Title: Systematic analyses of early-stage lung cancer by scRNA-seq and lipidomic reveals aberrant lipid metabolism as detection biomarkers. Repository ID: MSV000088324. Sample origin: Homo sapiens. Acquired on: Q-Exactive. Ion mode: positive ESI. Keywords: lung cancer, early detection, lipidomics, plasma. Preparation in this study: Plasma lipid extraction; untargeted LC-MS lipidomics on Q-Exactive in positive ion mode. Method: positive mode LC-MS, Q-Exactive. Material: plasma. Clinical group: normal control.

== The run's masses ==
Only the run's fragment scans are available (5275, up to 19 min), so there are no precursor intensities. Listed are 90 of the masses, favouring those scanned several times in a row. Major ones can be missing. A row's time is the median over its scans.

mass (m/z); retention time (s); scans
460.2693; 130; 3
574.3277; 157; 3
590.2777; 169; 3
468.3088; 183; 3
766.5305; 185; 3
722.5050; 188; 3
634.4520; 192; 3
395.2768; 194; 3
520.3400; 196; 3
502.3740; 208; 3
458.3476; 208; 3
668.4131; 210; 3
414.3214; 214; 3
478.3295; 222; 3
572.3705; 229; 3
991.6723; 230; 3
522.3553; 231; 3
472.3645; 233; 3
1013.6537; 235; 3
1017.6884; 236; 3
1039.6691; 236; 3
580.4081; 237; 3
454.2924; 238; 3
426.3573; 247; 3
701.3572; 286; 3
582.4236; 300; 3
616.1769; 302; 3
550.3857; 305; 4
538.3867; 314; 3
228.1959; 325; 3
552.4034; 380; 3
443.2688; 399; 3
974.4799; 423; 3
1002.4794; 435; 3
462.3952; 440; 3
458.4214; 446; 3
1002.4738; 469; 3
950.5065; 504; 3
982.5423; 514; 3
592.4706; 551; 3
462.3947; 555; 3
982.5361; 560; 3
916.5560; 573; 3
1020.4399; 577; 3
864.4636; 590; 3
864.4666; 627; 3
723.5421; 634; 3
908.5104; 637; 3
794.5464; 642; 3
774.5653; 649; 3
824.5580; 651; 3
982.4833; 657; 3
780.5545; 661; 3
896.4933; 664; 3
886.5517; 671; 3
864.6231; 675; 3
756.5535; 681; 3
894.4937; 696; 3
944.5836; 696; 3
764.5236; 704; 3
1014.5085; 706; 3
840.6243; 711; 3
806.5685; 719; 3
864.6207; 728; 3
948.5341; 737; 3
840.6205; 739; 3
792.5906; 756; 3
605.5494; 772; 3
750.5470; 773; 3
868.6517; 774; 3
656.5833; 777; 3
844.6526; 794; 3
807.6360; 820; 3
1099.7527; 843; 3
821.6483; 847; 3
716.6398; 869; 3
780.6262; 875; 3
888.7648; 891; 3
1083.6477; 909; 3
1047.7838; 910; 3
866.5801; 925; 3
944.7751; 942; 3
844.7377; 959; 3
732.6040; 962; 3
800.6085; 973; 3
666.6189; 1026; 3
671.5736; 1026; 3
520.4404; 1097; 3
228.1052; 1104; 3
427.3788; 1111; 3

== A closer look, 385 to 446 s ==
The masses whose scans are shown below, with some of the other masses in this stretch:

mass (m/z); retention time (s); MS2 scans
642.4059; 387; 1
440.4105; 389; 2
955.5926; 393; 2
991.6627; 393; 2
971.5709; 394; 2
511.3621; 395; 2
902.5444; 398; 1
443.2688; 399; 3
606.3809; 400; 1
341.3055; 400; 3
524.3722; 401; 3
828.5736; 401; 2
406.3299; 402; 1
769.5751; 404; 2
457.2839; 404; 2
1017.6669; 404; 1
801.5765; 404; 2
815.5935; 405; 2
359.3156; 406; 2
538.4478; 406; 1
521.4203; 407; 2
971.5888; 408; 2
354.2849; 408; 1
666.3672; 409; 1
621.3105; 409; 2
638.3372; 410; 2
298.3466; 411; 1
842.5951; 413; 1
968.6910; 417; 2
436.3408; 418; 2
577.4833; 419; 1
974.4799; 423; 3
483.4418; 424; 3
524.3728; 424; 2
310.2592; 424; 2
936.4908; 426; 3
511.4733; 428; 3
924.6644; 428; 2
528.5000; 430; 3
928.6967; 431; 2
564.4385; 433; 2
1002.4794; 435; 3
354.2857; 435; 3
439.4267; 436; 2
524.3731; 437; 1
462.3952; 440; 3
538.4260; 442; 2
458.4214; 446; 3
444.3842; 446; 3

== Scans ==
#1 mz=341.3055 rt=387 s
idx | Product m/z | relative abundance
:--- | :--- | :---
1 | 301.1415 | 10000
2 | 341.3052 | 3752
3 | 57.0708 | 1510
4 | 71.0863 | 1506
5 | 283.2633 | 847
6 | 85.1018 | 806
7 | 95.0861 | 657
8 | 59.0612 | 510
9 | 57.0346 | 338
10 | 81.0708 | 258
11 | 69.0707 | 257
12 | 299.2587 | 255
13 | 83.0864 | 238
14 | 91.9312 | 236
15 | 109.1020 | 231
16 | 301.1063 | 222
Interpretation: Ion formula C21H41O3+; adduct and structure open. Some main peaks are unassigned, so the spectrum may be mixed.

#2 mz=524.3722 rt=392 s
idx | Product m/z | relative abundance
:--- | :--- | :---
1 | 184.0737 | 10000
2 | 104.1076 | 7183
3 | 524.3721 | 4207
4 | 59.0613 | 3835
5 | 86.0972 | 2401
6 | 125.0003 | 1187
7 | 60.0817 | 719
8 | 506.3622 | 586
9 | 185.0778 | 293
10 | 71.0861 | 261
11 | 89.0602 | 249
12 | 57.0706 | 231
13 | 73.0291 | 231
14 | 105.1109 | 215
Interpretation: Fragments are those of a lysophosphatidylcholine. Mass fits LPC 18:0, C26H54NO7P, as [M+H]+. The spectrum gives chain length, not branching or attachment site.
Peaks:
- 524.3721 C26H55NO7P+ (precursor)
- 506.3622 C26H53NO6P+ loss of H2O
- 184.0737 C5H15NO4P+
- 125.0003 C2H6O4P+
- 104.1076 C5H14NO+
- 86.0972 C5H12N+
- 60.0817 C3H10N+

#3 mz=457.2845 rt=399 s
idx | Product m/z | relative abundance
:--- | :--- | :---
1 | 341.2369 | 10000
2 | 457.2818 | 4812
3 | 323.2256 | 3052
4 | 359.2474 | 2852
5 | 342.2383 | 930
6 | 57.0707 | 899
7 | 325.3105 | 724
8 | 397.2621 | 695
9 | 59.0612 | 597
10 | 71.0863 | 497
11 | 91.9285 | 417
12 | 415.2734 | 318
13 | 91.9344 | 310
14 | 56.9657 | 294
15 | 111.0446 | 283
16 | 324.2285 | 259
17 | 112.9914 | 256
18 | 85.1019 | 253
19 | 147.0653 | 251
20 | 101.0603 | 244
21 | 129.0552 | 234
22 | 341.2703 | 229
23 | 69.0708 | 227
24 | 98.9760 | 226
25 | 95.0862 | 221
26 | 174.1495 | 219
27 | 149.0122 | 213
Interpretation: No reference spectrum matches. No confident formula. By mass alone: 59.0612 C2H7N2+, 57.0707 C4H9+.

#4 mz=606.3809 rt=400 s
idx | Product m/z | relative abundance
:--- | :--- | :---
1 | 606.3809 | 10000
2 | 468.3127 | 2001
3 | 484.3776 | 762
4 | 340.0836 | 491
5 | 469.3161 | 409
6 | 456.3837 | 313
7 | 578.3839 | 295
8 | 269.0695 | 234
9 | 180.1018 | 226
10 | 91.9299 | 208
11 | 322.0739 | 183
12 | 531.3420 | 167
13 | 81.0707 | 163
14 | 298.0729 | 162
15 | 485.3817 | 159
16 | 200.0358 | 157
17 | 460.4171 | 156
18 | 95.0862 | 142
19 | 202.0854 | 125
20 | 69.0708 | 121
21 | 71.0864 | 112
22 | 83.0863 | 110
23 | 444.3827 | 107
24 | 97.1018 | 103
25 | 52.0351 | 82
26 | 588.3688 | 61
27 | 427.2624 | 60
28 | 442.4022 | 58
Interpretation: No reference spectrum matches. Formula candidates: C37H52NO6+ 0.66; C30H57NO9P+ 0.19. Assuming C37H52NO6+: fragment formulas: 578.3839 C36H52NO5+, 468.3127 C29H42NO4+, 340.0836 C18H14NO6+, 322.0739 C18H12NO5+, 298.0729 C16H12NO5+, 200.0358 C11H6NO3+, 180.1018 C10H14NO2+, 97.1018 C7H13+, 95.0862 C7H11+, 83.0863 C6H11+, 81.0707 C6H9+, 71.0864 C5H11+, 69.0708 C5H9+.

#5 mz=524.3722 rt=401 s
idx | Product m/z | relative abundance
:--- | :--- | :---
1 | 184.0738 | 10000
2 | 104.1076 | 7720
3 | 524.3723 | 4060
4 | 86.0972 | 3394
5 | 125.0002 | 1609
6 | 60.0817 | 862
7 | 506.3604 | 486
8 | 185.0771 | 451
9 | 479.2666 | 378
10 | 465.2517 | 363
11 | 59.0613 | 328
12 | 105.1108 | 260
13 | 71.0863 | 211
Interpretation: lysophosphatidylcholine; LPC 18:0; C26H54NO7P; [M+H]+. Branching and the place of the chain on the backbone are not determined.
Peaks:
- 524.3723 C26H55NO7P+ (precursor)
- 506.3604 C26H53NO6P+ loss of H2O
- 184.0738 C5H15NO4P+
- 125.0002 C2H6O4P+
- 104.1076 C5H14NO+
- 86.0972 C5H12N+
- 60.0817 C3H10N+

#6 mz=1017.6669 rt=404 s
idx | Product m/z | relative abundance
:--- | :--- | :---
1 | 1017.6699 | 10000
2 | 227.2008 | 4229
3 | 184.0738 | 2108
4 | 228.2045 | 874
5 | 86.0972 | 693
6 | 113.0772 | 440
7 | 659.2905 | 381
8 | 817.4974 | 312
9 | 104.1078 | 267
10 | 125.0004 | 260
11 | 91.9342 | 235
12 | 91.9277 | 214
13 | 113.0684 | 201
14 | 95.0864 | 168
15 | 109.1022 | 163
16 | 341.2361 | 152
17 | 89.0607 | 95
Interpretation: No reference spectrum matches. No confident formula. By mass alone: 104.1078 C5H14NO+, 86.0972 C5H12N+.

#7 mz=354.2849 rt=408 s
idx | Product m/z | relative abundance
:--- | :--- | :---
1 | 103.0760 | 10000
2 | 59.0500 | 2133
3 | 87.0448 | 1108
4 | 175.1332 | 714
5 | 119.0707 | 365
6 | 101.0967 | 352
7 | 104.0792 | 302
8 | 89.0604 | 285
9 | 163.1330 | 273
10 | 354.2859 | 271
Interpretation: Ion C17H40NO6+, likely [M+NH4]+ of C17H36O6; structure open.
Peaks:
- 354.2859 C17H40NO6+ (precursor)
- 175.1332 C9H19O3+
- 103.0760 C5H11O2+
- 87.0448 C4H7O2+
- 59.0500 C3H7O+
Ranked candidates for C17H36O6 [M+NH4]+:
- CCCCOCCOCCOCOCCOCCOCCCC: 0.42
- something else: 0.58

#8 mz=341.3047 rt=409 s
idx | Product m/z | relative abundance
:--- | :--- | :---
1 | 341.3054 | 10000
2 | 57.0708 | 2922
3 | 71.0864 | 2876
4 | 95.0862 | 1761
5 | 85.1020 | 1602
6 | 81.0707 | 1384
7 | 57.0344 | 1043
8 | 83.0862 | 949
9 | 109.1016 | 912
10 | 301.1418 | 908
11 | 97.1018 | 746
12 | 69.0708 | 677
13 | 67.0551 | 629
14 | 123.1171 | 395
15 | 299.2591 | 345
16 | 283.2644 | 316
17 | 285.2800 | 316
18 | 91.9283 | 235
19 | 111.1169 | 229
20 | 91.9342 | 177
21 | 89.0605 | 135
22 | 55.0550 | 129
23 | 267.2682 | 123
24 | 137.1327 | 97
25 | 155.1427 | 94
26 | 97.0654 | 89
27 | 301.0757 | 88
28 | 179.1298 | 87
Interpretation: Ion formula C21H41O3+; adduct and structure open. Class: Glycerolipids. Possibly formed in the source.
Peaks:
- 341.3054 C21H41O3+ (precursor)
- 299.2591 C18H35O3+ loss of C3H6
- 285.2800 C18H37O2+ loss of C3H4O
- 283.2644 C18H35O2+ loss of C3H6O
- 267.2682 C18H35O+ loss of C3H6O2
- 123.1171 C9H15+
- 111.1169 C8H15+
- 109.1016 C8H13+
- 97.1018 C7H13+
- 95.0862 C7H11+
- 85.1020 C6H13+
- 83.0862 C6H11+
- 81.0707 C6H9+
- 71.0864 C5H11+
- 69.0708 C5H9+
- 67.0551 C5H7+
- 57.0708 C4H9+
- 57.0344 C3H5O+
- 55.0550 C4H7+

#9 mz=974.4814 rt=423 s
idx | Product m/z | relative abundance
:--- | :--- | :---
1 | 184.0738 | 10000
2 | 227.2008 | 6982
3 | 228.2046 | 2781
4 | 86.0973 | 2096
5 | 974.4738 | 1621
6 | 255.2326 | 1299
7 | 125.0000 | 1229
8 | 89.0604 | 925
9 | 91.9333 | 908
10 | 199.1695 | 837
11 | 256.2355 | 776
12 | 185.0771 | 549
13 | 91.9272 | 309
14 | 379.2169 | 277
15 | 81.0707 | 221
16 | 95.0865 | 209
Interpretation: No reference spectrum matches. No confident formula. By mass alone: 89.0604 C4H9O2+, 86.0973 C5H12N+.

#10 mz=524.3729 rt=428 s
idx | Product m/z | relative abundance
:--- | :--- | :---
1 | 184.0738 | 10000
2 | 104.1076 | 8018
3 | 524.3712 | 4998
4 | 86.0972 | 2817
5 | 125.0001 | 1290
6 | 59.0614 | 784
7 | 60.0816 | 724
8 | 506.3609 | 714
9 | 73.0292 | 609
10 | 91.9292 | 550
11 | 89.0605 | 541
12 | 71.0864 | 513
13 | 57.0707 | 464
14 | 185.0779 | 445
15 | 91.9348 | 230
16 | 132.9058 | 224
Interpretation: Level 3: LPC 18:0 | C26H54NO7P | [M+H]+.
Peaks:
- 524.3712 C26H55NO7P+ (precursor)
- 506.3609 C26H53NO6P+ loss of H2O
- 184.0738 C5H15NO4P+
- 125.0001 C2H6O4P+
- 104.1076 C5H14NO+
- 86.0972 C5H12N+
- 73.0292 C3H5O2+
- 71.0864 C5H11+
- 60.0816 C3H10N+
- 57.0707 C4H9+

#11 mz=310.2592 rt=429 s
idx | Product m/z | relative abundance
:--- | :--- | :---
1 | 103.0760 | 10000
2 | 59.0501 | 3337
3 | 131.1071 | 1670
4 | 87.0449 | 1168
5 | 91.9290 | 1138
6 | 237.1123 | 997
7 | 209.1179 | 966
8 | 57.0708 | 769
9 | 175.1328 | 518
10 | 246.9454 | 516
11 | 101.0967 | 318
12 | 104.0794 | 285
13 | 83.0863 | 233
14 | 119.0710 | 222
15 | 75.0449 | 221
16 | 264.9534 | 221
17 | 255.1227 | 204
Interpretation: Ion C15H36NO5+, likely [M+NH4]+ of C15H32O5; structure open.
Peaks:
- 131.1071 C7H15O2+
- 103.0760 C5H11O2+
- 87.0449 C4H7O2+
- 59.0501 C3H7O+
- 57.0708 C4H9+
Ranked candidates for C15H32O5 [M+NH4]+:
- CCCCOCCOCCOCOCCOCCCC (in silico): 0.19
- something else: 0.81

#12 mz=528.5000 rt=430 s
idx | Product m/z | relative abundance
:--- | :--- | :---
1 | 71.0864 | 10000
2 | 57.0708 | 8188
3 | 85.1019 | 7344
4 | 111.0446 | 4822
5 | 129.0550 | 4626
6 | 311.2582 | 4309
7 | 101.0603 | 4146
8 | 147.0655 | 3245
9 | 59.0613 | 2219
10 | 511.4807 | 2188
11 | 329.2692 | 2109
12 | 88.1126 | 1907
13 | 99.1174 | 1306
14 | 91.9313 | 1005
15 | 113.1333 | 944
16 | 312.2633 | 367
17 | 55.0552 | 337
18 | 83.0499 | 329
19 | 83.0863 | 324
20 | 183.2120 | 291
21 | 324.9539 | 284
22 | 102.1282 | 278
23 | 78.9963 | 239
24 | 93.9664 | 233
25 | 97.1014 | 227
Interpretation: Ion C32H66NO4+, likely [M+NH4]+ of C32H62O4; structure open.
Peaks:
- 329.2692 C19H37O4+
- 147.0655 C6H11O4+
- 129.0550 C6H9O3+
- 113.1333 C8H17+
- 111.0446 C6H7O2+
- 101.0603 C5H9O2+
- 99.1174 C7H15+
- 85.1019 C6H13+
- 71.0864 C5H11+
- 57.0708 C4H9+
Ranked candidates for C32H62O4 [M+NH4]+:
- bis(11-methyldodecyl) hexanedioate, CC(C)CCCCCCCCCCOC(=O)CCCCC(=O)OCCCCCCCCCCC(C)C: 0.23
- ditridecyl hexanedioate, CCCCCCCCCCCCCOC(=O)CCCCC(=O)OCCCCCCCCCCCCC: 0.06
- bis(3-butylnonyl) hexanedioate, CCCCCCC(CCCC)CCOC(=O)CCCCC(=O)OCCC(CCCC)CCCCCC: 0.05
- something else: 0.66

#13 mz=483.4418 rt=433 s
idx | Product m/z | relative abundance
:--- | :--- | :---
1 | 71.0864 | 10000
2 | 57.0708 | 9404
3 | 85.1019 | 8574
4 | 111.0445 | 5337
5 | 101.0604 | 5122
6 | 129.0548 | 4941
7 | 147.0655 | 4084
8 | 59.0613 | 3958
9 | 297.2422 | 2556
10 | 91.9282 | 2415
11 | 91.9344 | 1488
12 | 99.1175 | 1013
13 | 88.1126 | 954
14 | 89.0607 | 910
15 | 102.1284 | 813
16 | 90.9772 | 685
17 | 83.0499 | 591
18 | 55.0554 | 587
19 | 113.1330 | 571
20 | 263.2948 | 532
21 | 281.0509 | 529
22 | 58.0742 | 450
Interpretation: Ion C30H59O4+, likely [M+H]+ of C30H58O4; structure open.
Peaks:
- 297.2422 C18H33O3+
- 147.0655 C6H11O4+
- 129.0548 C6H9O3+
- 113.1330 C8H17+
- 111.0445 C6H7O2+
- 101.0604 C5H9O2+
- 99.1175 C7H15+
- 85.1019 C6H13+
- 83.0499 C5H7O+
- 71.0864 C5H11+
- 57.0708 C4H9+
- 55.0554 C4H7+
Ranked candidates for C30H58O4 [M+H]+:
- bis(10-methylundecyl) hexanedioate, CC(C)CCCCCCCCCOC(=O)CCCCC(=O)OCCCCCCCCCC(C)C: 0.24
- didodecyl hexanedioate, CCCCCCCCCCCCOC(=O)CCCCC(=O)OCCCCCCCCCCCC: 0.09
- bis(2-ethyldecyl) hexanedioate, CCCCCCCCC(CC)COC(=O)CCCCC(=O)OCC(CC)CCCCCCCC: 0.05
- bis(2-butyloctyl) hexanedioate, CCCCCCC(CCCC)COC(=O)CCCCC(=O)OCC(CCCC)CCCCCC: 0.04
- something else: 0.58

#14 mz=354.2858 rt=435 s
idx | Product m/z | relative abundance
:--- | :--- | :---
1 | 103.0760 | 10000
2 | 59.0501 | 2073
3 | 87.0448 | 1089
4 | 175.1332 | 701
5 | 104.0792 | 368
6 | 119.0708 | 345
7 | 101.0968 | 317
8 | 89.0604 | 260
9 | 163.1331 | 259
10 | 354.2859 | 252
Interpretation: Ion C17H40NO6+, likely [M+NH4]+ of C17H36O6; structure open.
Peaks:
- 354.2859 C17H40NO6+ (precursor)
- 175.1332 C9H19O3+
- 103.0760 C5H11O2+
- 87.0448 C4H7O2+
- 59.0501 C3H7O+
Ranked candidates for C17H36O6 [M+NH4]+:
- CCCCOCCOCCOCOCCOCCOCCCC: 0.42
- something else: 0.58

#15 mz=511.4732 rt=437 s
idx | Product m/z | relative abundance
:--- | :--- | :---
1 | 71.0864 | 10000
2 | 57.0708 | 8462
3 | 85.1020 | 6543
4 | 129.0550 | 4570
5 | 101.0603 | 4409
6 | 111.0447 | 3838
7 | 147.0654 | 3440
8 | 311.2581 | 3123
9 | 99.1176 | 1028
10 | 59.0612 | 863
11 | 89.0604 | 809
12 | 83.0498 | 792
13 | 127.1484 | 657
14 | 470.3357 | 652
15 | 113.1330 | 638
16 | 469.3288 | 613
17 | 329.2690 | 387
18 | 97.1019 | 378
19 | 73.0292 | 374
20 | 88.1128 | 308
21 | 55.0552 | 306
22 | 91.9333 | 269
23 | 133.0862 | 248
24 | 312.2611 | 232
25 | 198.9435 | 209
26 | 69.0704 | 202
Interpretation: Ion formula C32H63O4+; adduct and structure open.
Peaks:
- 311.2581 C19H35O3+
- 147.0654 C6H11O4+
- 129.0550 C6H9O3+
- 127.1484 C9H19+
- 113.1330 C8H17+
- 111.0447 C6H7O2+
- 101.0603 C5H9O2+
- 99.1176 C7H15+
- 85.1020 C6H13+
- 83.0498 C5H7O+
- 71.0864 C5H11+
- 57.0708 C4H9+

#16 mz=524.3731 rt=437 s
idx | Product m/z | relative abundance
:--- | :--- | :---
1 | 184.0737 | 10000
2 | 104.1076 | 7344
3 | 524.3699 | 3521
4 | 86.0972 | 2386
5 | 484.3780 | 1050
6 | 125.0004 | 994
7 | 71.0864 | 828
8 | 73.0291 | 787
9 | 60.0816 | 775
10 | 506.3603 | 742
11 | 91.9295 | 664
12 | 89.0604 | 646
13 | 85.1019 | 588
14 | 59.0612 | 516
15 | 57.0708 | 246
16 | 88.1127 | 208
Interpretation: Fragments are those of a lysophosphatidylcholine. Mass fits LPC 18:0, C26H54NO7P, as [M+H]+.
Peaks:
- 524.3699 C26H55NO7P+ (precursor)
- 506.3603 C26H53NO6P+ loss of H2O
- 184.0737 C5H15NO4P+
- 125.0004 C2H6O4P+
- 104.1076 C5H14NO+
- 86.0972 C5H12N+
- 85.1019 C6H13+
- 73.0291 C3H5O2+
- 71.0864 C5H11+
- 60.0816 C3H10N+

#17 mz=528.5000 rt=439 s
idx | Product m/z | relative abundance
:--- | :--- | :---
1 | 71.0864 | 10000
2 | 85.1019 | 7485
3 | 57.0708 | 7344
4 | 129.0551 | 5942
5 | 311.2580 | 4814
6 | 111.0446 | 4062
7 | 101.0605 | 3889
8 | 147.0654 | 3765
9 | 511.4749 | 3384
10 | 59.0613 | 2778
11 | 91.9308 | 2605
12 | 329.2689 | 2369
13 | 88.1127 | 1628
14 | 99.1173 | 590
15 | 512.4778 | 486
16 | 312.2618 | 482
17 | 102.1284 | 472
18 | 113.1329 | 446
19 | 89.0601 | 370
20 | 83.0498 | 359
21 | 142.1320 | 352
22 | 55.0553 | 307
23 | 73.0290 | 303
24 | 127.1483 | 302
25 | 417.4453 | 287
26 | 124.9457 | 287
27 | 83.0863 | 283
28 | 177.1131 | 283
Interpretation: Ion C32H66NO4+, likely [M+NH4]+ of C32H62O4; structure open.
Peaks:
- 511.4749 C32H63O4+ loss of NH3
- 329.2689 C19H37O4+
- 147.0654 C6H11O4+
- 129.0551 C6H9O3+
- 113.1329 C8H17+
- 111.0446 C6H7O2+
- 101.0605 C5H9O2+
- 99.1173 C7H15+
- 85.1019 C6H13+
- 71.0864 C5H11+
- 57.0708 C4H9+
Ranked candidates for C32H62O4 [M+NH4]+:
- bis(11-methyldodecyl) hexanedioate, CC(C)CCCCCCCCCCOC(=O)CCCCC(=O)OCCCCCCCCCCC(C)C: 0.23
- ditridecyl hexanedioate, CCCCCCCCCCCCCOC(=O)CCCCC(=O)OCCCCCCCCCCCCC: 0.06
- bis(3-butylnonyl) hexanedioate, CCCCCCC(CCCC)CCOC(=O)CCCCC(=O)OCCC(CCCC)CCCCCC: 0.05
- something else: 0.66

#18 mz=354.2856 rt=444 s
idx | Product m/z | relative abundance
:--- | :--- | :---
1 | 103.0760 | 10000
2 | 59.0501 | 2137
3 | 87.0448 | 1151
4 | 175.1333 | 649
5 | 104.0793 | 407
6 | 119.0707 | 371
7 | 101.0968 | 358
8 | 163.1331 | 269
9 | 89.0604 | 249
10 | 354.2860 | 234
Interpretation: Ion C17H40NO6+, likely [M+NH4]+ of C17H36O6; structure open.
Peaks:
- 354.2860 C17H40NO6+ (precursor)
- 175.1333 C9H19O3+
- 103.0760 C5H11O2+
- 87.0448 C4H7O2+
- 59.0501 C3H7O+
Ranked candidates for C17H36O6 [M+NH4]+:
- CCCCOCCOCCOCOCCOCCOCCCC: 0.42
- something else: 0.58

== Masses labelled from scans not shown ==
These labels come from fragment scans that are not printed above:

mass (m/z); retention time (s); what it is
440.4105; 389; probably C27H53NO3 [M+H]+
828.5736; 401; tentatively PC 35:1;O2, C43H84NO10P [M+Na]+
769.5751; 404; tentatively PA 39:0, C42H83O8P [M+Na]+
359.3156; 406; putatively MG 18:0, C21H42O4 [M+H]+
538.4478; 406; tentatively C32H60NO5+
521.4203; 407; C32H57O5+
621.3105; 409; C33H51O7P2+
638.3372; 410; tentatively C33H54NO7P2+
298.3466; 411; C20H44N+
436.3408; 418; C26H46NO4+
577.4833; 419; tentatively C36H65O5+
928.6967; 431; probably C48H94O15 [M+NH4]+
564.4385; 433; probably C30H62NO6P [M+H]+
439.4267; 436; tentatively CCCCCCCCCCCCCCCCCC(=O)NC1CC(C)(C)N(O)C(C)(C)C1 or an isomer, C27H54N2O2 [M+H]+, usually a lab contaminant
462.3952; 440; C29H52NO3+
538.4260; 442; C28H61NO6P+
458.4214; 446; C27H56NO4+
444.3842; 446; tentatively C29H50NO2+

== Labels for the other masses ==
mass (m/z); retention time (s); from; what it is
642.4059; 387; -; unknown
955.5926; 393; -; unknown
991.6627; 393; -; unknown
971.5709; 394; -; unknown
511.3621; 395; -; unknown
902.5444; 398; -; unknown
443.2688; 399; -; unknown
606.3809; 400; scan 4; unknown
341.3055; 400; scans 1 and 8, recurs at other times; probably C21H41O3+ (the spectrum may be mixed) (perhaps background, or a peak's tail)
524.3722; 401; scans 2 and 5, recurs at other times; LPC 18:0, C26H54NO7P [M+H]+ (perhaps background, or a peak's tail)
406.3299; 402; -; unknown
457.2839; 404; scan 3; unknown
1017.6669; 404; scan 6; unknown
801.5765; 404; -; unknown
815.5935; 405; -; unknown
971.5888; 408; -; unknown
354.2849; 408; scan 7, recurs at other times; probably C17H36O6 [M+NH4]+ (perhaps background, or a peak's tail)
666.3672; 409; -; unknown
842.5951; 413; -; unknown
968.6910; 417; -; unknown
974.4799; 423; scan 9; unknown
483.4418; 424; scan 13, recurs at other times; probably C30H58O4 [M+H]+ (perhaps background, or a peak's tail)
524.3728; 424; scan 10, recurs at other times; LPC 18:0, C26H54NO7P [M+H]+ (perhaps background, or a peak's tail)
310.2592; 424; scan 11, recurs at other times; probably C15H32O5 [M+NH4]+ (perhaps background, or a peak's tail)
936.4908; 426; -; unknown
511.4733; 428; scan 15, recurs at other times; C32H63O4+ (perhaps background, or a peak's tail)
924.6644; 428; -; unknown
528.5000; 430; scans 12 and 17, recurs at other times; probably C32H62O4 [M+NH4]+ (perhaps background, or a peak's tail)
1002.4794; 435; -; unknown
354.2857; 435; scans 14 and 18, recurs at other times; probably C17H36O6 [M+NH4]+ (perhaps background, or a peak's tail)
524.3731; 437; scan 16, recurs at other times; LPC 18:0, C26H54NO7P [M+H]+ (perhaps background, or a peak's tail)